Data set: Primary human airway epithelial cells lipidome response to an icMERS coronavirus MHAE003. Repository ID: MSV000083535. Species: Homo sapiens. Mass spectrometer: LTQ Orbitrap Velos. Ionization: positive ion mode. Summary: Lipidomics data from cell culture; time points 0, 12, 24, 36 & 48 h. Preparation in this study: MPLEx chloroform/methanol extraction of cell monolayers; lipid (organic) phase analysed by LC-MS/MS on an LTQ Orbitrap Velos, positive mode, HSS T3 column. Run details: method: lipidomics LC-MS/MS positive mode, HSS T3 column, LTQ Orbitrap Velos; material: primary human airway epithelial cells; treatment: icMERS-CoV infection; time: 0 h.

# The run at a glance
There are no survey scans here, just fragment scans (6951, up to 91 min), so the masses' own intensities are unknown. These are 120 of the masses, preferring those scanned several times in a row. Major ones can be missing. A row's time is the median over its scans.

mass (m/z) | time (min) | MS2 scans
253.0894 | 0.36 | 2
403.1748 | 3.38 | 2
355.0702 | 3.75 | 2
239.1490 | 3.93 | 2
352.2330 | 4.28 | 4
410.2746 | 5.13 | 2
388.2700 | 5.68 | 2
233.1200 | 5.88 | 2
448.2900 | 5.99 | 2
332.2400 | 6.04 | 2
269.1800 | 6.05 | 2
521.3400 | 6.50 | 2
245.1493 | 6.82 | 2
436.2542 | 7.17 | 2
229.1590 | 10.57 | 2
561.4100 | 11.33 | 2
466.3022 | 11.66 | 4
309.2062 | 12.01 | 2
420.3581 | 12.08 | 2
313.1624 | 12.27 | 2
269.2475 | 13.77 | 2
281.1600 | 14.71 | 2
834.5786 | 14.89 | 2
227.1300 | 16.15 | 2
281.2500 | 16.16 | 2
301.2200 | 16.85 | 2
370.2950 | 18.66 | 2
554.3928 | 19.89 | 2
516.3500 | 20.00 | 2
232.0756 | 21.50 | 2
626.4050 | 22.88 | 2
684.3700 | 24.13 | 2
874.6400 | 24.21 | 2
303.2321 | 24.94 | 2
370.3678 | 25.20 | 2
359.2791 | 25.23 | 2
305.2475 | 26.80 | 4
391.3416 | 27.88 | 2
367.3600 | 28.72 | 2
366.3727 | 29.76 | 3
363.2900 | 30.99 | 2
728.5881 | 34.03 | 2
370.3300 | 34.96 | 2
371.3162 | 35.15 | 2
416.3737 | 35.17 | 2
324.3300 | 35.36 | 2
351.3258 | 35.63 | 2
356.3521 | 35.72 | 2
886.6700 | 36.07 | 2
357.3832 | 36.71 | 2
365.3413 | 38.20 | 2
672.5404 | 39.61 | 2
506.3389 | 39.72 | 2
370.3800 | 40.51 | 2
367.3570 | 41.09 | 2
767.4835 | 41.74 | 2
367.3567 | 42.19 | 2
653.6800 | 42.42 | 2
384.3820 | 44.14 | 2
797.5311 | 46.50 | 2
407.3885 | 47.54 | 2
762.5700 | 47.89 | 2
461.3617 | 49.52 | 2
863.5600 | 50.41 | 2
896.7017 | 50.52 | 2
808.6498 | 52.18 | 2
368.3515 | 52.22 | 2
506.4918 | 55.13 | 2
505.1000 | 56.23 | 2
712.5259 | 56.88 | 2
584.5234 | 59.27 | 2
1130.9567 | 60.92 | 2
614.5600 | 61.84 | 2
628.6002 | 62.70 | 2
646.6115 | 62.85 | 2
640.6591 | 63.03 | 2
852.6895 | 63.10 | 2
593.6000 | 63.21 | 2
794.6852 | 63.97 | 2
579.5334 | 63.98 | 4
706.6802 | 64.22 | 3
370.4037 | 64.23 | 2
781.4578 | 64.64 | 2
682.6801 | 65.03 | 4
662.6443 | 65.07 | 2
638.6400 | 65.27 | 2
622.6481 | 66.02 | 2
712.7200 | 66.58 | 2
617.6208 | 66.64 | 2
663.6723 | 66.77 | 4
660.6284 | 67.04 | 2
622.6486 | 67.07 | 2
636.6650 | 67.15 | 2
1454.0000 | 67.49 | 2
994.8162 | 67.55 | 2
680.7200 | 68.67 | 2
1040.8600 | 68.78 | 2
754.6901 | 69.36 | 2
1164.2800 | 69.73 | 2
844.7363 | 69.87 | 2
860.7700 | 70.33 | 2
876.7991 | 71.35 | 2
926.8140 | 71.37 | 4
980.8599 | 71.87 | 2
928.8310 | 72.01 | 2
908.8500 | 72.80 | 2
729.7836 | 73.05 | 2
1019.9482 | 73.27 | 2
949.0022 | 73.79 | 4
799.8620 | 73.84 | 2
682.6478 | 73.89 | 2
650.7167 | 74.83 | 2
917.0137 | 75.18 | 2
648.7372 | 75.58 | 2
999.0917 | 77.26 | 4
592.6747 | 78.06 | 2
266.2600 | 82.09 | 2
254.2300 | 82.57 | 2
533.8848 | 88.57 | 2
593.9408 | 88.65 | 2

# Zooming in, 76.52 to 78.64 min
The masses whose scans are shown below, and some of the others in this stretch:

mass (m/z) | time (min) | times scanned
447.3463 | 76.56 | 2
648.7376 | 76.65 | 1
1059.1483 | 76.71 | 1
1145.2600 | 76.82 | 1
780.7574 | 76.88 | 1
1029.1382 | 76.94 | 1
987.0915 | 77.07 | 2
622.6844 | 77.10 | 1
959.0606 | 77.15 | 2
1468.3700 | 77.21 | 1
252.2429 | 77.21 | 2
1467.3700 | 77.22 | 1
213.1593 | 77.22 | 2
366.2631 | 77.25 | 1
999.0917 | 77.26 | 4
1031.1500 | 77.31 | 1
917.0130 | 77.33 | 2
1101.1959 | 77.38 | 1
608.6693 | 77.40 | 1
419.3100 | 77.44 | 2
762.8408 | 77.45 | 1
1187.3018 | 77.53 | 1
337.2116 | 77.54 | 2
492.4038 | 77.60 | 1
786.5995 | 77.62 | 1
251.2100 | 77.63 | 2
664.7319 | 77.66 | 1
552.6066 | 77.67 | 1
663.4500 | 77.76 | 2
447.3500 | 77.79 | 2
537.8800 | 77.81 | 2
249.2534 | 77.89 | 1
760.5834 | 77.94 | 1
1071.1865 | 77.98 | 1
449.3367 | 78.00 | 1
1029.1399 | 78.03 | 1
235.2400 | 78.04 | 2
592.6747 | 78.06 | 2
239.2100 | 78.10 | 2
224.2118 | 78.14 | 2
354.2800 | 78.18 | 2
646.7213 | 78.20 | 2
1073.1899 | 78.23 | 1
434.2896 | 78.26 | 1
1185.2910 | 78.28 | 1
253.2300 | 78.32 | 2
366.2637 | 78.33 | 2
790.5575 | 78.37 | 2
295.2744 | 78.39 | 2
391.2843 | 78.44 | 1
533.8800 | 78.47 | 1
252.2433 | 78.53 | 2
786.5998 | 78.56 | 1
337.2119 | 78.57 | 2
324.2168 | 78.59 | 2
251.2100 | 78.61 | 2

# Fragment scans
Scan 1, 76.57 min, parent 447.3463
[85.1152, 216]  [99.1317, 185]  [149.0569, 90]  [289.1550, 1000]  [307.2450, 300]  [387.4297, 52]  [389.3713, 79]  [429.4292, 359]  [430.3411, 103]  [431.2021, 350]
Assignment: Best ion formula, uncertain: C28H47O4+. Some main peaks are unassigned, so the spectrum may be mixed.

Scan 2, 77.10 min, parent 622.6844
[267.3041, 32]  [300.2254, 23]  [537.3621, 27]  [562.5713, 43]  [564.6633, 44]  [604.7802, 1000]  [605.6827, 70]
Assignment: Best ion formula, uncertain: C42H88NO+.

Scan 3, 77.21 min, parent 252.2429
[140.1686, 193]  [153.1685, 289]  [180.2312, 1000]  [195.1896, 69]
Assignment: Ion formula C15H30N3+; adduct and structure open. A better scan would help confirm this. Some main peaks are unassigned, so the spectrum may be mixed.

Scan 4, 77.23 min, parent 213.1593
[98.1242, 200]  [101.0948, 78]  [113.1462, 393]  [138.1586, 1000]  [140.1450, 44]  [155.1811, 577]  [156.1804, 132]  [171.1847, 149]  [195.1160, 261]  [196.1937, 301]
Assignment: Best ion formula, uncertain: C11H21N2O2+. A better scan would help confirm this. Some main peaks are unassigned, so the spectrum may be mixed.

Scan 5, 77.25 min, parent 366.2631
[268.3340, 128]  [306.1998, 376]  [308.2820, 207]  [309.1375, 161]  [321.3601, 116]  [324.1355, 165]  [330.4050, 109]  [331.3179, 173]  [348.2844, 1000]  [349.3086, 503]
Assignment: Best ion formula, uncertain: C21H36NO4+. A better scan would help confirm this. Some main peaks are unassigned, so the spectrum may be mixed.

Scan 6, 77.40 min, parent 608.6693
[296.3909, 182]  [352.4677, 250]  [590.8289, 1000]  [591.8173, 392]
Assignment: Best ion formula, uncertain: C41H86NO+. A better scan would help confirm this.

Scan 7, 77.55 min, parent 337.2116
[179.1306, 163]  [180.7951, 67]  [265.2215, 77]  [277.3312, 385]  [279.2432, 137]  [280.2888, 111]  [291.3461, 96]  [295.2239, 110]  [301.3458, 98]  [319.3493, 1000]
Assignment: Best ion formula, uncertain: C18H29N2O4+. A better scan would help confirm this. Some main peaks are unassigned, so the spectrum may be mixed.

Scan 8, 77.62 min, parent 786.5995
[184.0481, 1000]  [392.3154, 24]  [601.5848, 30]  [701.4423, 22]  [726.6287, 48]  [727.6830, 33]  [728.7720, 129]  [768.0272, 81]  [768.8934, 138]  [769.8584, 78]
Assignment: Best ion formula, uncertain: C44H85NO8P+.

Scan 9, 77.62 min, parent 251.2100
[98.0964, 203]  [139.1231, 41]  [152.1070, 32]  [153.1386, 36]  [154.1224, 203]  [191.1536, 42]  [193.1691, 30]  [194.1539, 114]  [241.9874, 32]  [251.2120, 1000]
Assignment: Tentative formulas, best first: C15H27N2O+ 0.72. Top candidate: [M+H]+ of C15H26N2O. If C15H27N2O+: assigned ions: 194.1539 C12H20NO+, 193.1691 C12H21N2+, 191.1536 C12H19N2+, 154.1224 C9H16NO+, 153.1386 C9H17N2+, 152.1070 C9H14NO+, 139.1231 C8H15N2+, 98.0964 C6H12N+. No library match.

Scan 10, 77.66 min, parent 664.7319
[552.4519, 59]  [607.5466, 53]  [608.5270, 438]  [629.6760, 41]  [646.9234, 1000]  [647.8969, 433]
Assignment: Reads as inorganic or metal-containing ion.

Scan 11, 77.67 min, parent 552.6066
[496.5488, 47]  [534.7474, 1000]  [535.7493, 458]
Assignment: Best ion formula, uncertain: C37H78NO+.

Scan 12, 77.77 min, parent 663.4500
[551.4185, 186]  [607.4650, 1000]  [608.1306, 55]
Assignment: [M+H]+ of C42H63O4P, probably Tris(2,4-di-tert-butylphenyl)phosphate, CC(C)(C)c1ccc(OP(=O)(Oc2ccc(C(C)(C)C)cc2C(C)(C)C)Oc2ccc(C(C)(C)C)cc2C(C)(C)C)c(C(C)(C)C)c1. A better scan would help confirm this.
Possible structures for C42H63O4P [M+H]+ (probability): 0.74 Tris(2,4-di-tert-butylphenyl)phosphate, CC(C)(C)c1ccc(OP(=O)(Oc2ccc(C(C)(C)C)cc2C(C)(C)C)Oc2ccc(C(C)(C)C)cc2C(C)(C)C)c(C(C)(C)C)c1; 0.04 tris(3,5-ditert-butylphenyl) phosphate, CC(C)(C)c1cc(OP(=O)(Oc2cc(C(C)(C)C)cc(C(C)(C)C)c2)Oc2cc(C(C)(C)C)cc(C(C)(C)C)c2)cc(C(C)(C)C)c1; 0.22 something else

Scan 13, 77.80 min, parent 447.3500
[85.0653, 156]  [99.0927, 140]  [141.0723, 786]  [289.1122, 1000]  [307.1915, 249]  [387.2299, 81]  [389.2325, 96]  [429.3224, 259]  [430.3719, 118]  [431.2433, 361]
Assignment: Fragments with one fitting formula: 99.0927 C5H11N2+, 85.0653 C5H9O+. No formula scored well. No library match.

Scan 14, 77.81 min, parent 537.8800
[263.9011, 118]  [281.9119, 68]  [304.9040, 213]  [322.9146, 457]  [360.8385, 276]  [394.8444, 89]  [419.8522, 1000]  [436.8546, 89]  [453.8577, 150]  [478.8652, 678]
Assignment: Reads as inorganic or metal-containing ion.

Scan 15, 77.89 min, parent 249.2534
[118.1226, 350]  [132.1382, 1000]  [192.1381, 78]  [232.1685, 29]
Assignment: Fragments with one fitting formula: 132.1382 C7H18NO+, 118.1226 C6H16NO+. No formula scored well. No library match.

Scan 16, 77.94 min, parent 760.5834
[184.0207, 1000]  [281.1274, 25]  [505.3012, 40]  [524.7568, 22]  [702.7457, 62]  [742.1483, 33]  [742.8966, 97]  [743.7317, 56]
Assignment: Best ion formula, uncertain: C42H83NO8P+.

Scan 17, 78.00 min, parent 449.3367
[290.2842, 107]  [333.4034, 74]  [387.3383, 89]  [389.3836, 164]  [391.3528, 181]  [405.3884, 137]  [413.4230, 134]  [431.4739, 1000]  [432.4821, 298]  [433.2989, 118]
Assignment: Best ion formula, uncertain: C26H45N2O4+. A better scan would help confirm this. Some main peaks are unassigned, so the spectrum may be mixed.

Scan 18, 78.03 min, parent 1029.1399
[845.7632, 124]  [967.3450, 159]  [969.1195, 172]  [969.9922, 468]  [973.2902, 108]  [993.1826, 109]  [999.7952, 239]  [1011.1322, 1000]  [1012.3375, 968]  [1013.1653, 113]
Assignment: Losses from the precursor: H2O to 1011.1322, C2H4O2 to 969.1195. No formula scored well. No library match.

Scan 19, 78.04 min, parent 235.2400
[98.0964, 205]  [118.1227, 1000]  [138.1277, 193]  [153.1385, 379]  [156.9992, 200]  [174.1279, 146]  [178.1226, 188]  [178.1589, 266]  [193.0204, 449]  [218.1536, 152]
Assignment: Possibly a dimer of the ion at 118.1227. Fragments with one fitting formula: 118.1227 C6H16NO+. No formula scored well. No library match.

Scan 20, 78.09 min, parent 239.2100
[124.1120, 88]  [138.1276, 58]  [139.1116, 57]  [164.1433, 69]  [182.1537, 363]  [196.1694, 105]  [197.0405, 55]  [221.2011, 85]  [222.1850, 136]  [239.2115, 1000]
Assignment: C14H27N2O+; most likely C14H26N2O as [M+H]+. No structure assigned.
Annotated peaks: m/z 124.1120 C8H14N+; m/z 138.1276 C9H16N+; m/z 139.1116 C9H15O+; m/z 164.1433 C11H18N+ (C3H9NO lost); m/z 182.1537 C11H20NO+ (C3H7N lost); m/z 196.1694 C12H22NO+ (C2H5N lost); m/z 221.2011 C14H25N2+ (H2O lost); m/z 222.1850 C14H24NO+ (NH3 lost); m/z 239.2115 precursor

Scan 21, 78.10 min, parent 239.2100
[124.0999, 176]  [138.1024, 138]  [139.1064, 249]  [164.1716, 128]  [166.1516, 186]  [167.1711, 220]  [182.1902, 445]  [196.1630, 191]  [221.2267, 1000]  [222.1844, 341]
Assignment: Ion formula C14H27N2O+; adduct and structure open. A better scan would help confirm this. Some main peaks are unassigned, so the spectrum may be mixed.

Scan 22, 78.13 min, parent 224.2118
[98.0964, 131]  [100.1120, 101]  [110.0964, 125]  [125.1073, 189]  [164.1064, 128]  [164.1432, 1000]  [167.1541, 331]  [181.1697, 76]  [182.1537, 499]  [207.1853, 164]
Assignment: C13H26N3+; most likely C13H25N3 as [M+H]+. No structure assigned.
Possible structures for C13H25N3 [M+H]+ (probability): 0.11 CC(C)C1N2CC3(C)CN1CC(C)(C2)C3N; 0.89 something else
Annotated peaks: m/z 98.0964 C6H12N+; m/z 100.1120 C6H14N+; m/z 110.0964 C7H12N+; m/z 125.1073 C7H13N2+ (C6H13N lost); m/z 164.1432 C11H18N+ (C2H8N2 lost); m/z 167.1541 C10H19N2+ (C3H7N lost); m/z 181.1697 C11H21N2+ (C2H5N lost); m/z 207.1853 C13H23N2+ (NH3 lost)

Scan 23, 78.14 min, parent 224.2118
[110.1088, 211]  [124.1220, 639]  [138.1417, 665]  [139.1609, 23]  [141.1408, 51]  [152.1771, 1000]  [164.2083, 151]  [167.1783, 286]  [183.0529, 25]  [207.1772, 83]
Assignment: Ion formula C13H26N3+; adduct and structure open. A better scan would help confirm this. Some main peaks are unassigned, so the spectrum may be mixed.

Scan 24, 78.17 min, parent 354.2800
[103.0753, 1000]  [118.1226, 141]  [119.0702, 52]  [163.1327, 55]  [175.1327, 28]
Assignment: Fragments with one fitting formula: 163.1327 C8H19O3+, 119.0702 C5H11O3+, 118.1226 C6H16NO+. No formula scored well. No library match.

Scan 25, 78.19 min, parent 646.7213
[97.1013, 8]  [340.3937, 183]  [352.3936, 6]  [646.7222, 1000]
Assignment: Best ion formula, uncertain: C45H92N+.
Possible structures for C45H91N [M+H]+ (probability): 0.11 CCCCCCCCC=CCCCCCCCCCCCCN(C)CCCCCCCCCCCCCCCCCCCCCC (in silico); 0.89 something else
Annotated peaks: m/z 97.1013 C7H13+; m/z 340.3937 C23H50N+; m/z 646.7222 precursor

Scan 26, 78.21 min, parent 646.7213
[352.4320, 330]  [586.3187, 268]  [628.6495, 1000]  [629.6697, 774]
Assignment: Best ion formula, uncertain: C45H92N+. A better scan would help confirm this.

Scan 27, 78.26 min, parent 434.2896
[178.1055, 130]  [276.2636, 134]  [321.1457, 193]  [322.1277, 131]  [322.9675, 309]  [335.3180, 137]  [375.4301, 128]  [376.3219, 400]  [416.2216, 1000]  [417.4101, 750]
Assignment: Best ion formula, uncertain: C25H40NO5+. Some main peaks are unassigned, so the spectrum may be mixed.

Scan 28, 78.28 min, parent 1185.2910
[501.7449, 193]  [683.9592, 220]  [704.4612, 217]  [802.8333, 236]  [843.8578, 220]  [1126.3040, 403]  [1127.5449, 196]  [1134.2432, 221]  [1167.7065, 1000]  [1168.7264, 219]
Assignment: Best ion formula, uncertain: C54H57O30+.

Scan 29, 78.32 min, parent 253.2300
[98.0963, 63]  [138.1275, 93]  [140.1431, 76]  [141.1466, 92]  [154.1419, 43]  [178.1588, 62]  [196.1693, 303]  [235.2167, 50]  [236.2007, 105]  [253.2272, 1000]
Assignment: C15H29N2O+; most likely C15H28N2O as [M+H]+. No structure assigned.
Annotated peaks: m/z 98.0963 C6H12N+; m/z 138.1275 C9H16N+; m/z 140.1431 C9H18N+; m/z 178.1588 C12H20N+ (C3H9NO lost); m/z 196.1693 C12H22NO+ (C3H7N lost); m/z 235.2167 C15H27N2+ (H2O lost); m/z 236.2007 C15H26NO+ (NH3 lost); m/z 253.2272 precursor

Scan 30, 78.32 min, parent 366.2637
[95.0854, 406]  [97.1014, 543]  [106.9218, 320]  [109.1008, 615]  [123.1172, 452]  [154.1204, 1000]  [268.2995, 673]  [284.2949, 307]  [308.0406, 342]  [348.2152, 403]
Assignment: Best ion formula, uncertain: C21H36NO4+. A better scan would help confirm this.

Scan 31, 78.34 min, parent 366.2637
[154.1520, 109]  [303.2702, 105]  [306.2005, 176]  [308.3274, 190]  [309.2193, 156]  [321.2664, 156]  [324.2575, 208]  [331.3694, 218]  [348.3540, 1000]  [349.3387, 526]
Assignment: Best ion formula, uncertain: C21H36NO4+. A better scan would help confirm this. Some main peaks are unassigned, so the spectrum may be mixed.

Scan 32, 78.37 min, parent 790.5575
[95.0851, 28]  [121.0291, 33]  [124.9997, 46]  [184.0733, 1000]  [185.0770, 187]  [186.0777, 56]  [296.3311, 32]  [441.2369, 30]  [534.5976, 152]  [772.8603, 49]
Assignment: C42H81NO10P+; most likely C42H80NO10P as [M+H]+. No structure assigned. Likely class: Glycerophospholipids.
Annotated peaks: m/z 124.9997 C2H6O4P+; m/z 184.0733 C5H15NO4P+; m/z 534.5976 C37H76N+

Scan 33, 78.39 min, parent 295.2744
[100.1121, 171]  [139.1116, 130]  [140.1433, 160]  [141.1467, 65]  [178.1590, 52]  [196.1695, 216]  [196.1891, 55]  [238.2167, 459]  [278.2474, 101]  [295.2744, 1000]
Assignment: C18H35N2O+; most likely C18H34N2O as [M+H]+. No structure assigned.
Annotated peaks: m/z 100.1121 C6H14N+; m/z 139.1116 C9H15O+; m/z 140.1433 C9H18N+; m/z 178.1590 C12H20N+; m/z 196.1695 C12H22NO+ (C6H13N lost); m/z 238.2167 C15H28NO+ (C3H7N lost); m/z 278.2474 C18H32NO+ (NH3 lost); m/z 295.2744 precursor

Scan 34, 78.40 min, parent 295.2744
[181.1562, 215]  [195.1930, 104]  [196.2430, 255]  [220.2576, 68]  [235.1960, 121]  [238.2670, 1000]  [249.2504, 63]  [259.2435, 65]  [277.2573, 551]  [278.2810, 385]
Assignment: Best ion formula, uncertain: C18H35N2O+. Some main peaks are unassigned, so the spectrum may be mixed.

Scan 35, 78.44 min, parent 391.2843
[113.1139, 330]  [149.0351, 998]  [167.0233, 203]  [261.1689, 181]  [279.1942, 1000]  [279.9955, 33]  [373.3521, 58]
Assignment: C24H39O4+; most likely C24H38O4 as [M+H]+. No structure assigned. Some main peaks are unassigned, so the spectrum may be mixed.

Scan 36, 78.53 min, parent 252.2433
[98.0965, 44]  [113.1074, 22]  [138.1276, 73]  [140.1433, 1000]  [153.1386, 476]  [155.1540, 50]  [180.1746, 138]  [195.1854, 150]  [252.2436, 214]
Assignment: C15H30N3+; most likely C15H29N3 as [M+H]+. No structure assigned.
Annotated peaks: m/z 98.0965 C6H12N+; m/z 138.1276 C9H16N+; m/z 140.1433 C9H18N+; m/z 153.1386 C9H17N2+ (C6H13N lost); m/z 155.1540 C9H19N2+ (C6H11N lost); m/z 180.1746 C12H22N+ (C3H8N2 lost); m/z 195.1854 C12H23N2+ (C3H7N lost); m/z 252.2436 precursor

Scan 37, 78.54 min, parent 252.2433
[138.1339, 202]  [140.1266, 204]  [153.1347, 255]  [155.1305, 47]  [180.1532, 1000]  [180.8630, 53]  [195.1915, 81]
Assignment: Ion formula C15H30N3+; adduct and structure open. A better scan would help confirm this. Some main peaks are unassigned, so the spectrum may be mixed.

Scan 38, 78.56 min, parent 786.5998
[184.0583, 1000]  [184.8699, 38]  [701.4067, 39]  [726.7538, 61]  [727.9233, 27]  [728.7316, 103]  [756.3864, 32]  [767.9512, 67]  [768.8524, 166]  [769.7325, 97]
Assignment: Best ion formula, uncertain: C44H85NO8P+.

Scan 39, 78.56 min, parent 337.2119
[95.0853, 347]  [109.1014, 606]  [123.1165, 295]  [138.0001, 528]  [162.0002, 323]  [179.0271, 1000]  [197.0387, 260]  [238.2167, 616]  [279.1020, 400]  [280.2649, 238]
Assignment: Fragments with one fitting formula: 123.1165 C9H15+, 109.1014 C8H13+, 95.0853 C7H11+. No formula scored well. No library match.

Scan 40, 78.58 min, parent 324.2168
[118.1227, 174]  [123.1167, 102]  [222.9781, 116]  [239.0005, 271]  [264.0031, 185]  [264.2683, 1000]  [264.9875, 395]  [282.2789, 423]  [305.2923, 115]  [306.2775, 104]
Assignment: Fragments with one fitting formula: 123.1167 C9H15+, 118.1227 C6H16NO+. No formula scored well. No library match.

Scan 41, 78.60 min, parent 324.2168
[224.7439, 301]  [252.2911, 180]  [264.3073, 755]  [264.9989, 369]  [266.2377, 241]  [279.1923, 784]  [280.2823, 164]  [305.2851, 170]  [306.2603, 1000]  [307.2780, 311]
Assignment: Best ion formula, uncertain: C18H30NO4+. Some main peaks are unassigned, so the spectrum may be mixed.

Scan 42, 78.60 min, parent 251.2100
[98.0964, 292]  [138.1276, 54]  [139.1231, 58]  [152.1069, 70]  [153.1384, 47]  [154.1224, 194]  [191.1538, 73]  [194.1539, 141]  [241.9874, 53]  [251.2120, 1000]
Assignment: Tentative formulas, best first: C15H27N2O+ 0.81. Top candidate: [M+H]+ of C15H26N2O. If C15H27N2O+: assigned product ions: 194.1539 C12H20NO+, 191.1538 C12H19N2+, 154.1224 C9H16NO+, 153.1384 C9H17N2+, 152.1069 C9H14NO+, 139.1231 C8H15N2+, 138.1276 C9H16N+, 98.0964 C6H12N+. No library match.

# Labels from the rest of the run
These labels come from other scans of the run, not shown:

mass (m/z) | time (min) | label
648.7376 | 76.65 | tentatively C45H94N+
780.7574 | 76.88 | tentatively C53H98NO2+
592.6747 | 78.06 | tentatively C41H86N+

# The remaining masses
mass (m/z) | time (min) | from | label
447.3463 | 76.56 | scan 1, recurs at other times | tentatively C28H47O4+ (the spectrum may be mixed) (perhaps background, or a peak's tail)
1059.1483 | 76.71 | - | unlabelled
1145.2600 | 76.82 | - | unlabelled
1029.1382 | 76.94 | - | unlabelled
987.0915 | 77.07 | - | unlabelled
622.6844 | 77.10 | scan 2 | tentatively C42H88NO+
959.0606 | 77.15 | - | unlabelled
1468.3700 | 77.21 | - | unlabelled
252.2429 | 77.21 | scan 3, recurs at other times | probably C15H30N3+ (the spectrum may be mixed) (perhaps background, or a peak's tail)
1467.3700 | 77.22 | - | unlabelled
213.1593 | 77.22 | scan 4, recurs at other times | tentatively C11H21N2O2+ (the spectrum may be mixed) (perhaps background, or a peak's tail)
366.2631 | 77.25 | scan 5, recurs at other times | tentatively C21H36NO4+ (the spectrum may be mixed) (perhaps background, or a peak's tail)
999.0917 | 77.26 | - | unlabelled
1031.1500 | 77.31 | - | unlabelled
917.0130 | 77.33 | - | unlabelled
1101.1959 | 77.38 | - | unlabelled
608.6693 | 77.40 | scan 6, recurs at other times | tentatively C41H86NO+ (perhaps background, or a peak's tail)
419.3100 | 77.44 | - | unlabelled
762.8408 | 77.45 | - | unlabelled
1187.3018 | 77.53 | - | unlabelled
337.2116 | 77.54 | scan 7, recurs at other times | tentatively C18H29N2O4+ (the spectrum may be mixed) (perhaps background, or a peak's tail)
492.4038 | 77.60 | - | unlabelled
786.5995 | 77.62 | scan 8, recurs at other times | tentatively C44H85NO8P+ (perhaps background, or a peak's tail)
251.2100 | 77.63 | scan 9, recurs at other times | unlabelled (perhaps background, or a peak's tail)
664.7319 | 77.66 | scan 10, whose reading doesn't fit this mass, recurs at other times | unlabelled (perhaps background, or a peak's tail)
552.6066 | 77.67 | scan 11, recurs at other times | tentatively C37H78NO+ (perhaps background, or a peak's tail)
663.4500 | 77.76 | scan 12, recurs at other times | likely Tris(2,4-di-tert-butylphenyl)phosphate, C42H63O4P [M+H]+, usually a lab contaminant (perhaps background, or a peak's tail)
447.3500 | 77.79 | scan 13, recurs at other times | unlabelled (perhaps background, or a peak's tail)
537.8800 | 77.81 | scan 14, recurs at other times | probably an inorganic or metal-containing ion (perhaps background, or a peak's tail)
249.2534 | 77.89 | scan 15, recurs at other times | unlabelled (perhaps background, or a peak's tail)
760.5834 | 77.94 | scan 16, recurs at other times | tentatively C42H83NO8P+ (perhaps background, or a peak's tail)
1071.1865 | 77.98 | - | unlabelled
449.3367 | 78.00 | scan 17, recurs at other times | tentatively C26H45N2O4+ (the spectrum may be mixed) (perhaps background, or a peak's tail)
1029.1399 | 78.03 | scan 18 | unlabelled
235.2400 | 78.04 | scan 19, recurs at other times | unlabelled (perhaps background, or a peak's tail)
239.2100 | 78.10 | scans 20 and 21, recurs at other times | probably C14H26N2O [M+H]+ (perhaps background, or a peak's tail)
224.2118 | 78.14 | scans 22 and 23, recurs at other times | probably C13H25N3 [M+H]+ (perhaps background, or a peak's tail)
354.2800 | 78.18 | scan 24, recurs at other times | unlabelled (perhaps background, or a peak's tail)
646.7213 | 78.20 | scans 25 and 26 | tentatively C45H92N+
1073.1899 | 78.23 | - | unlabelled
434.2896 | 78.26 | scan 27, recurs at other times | tentatively C25H40NO5+ (the spectrum may be mixed) (perhaps background, or a peak's tail)
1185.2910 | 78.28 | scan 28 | tentatively C54H57O30+
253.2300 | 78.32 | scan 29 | probably C15H28N2O [M+H]+
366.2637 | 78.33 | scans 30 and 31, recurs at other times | tentatively C21H36NO4+ (perhaps background, or a peak's tail)
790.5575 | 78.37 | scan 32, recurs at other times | probably C42H80NO10P [M+H]+ (perhaps background, or a peak's tail)
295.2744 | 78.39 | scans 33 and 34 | probably C18H34N2O [M+H]+
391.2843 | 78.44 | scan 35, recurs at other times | probably C24H38O4 [M+H]+ (the spectrum may be mixed) (perhaps background, or a peak's tail)
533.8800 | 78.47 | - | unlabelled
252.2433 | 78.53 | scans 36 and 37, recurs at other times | probably C15H29N3 [M+H]+ (perhaps background, or a peak's tail)
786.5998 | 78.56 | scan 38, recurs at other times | tentatively C44H85NO8P+ (perhaps background, or a peak's tail)
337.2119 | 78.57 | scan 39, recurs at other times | unlabelled (perhaps background, or a peak's tail)
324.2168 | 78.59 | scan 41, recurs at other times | tentatively C18H30NO4+ (the spectrum may be mixed) (perhaps background, or a peak's tail)
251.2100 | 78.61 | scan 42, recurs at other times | unlabelled (perhaps background, or a peak's tail)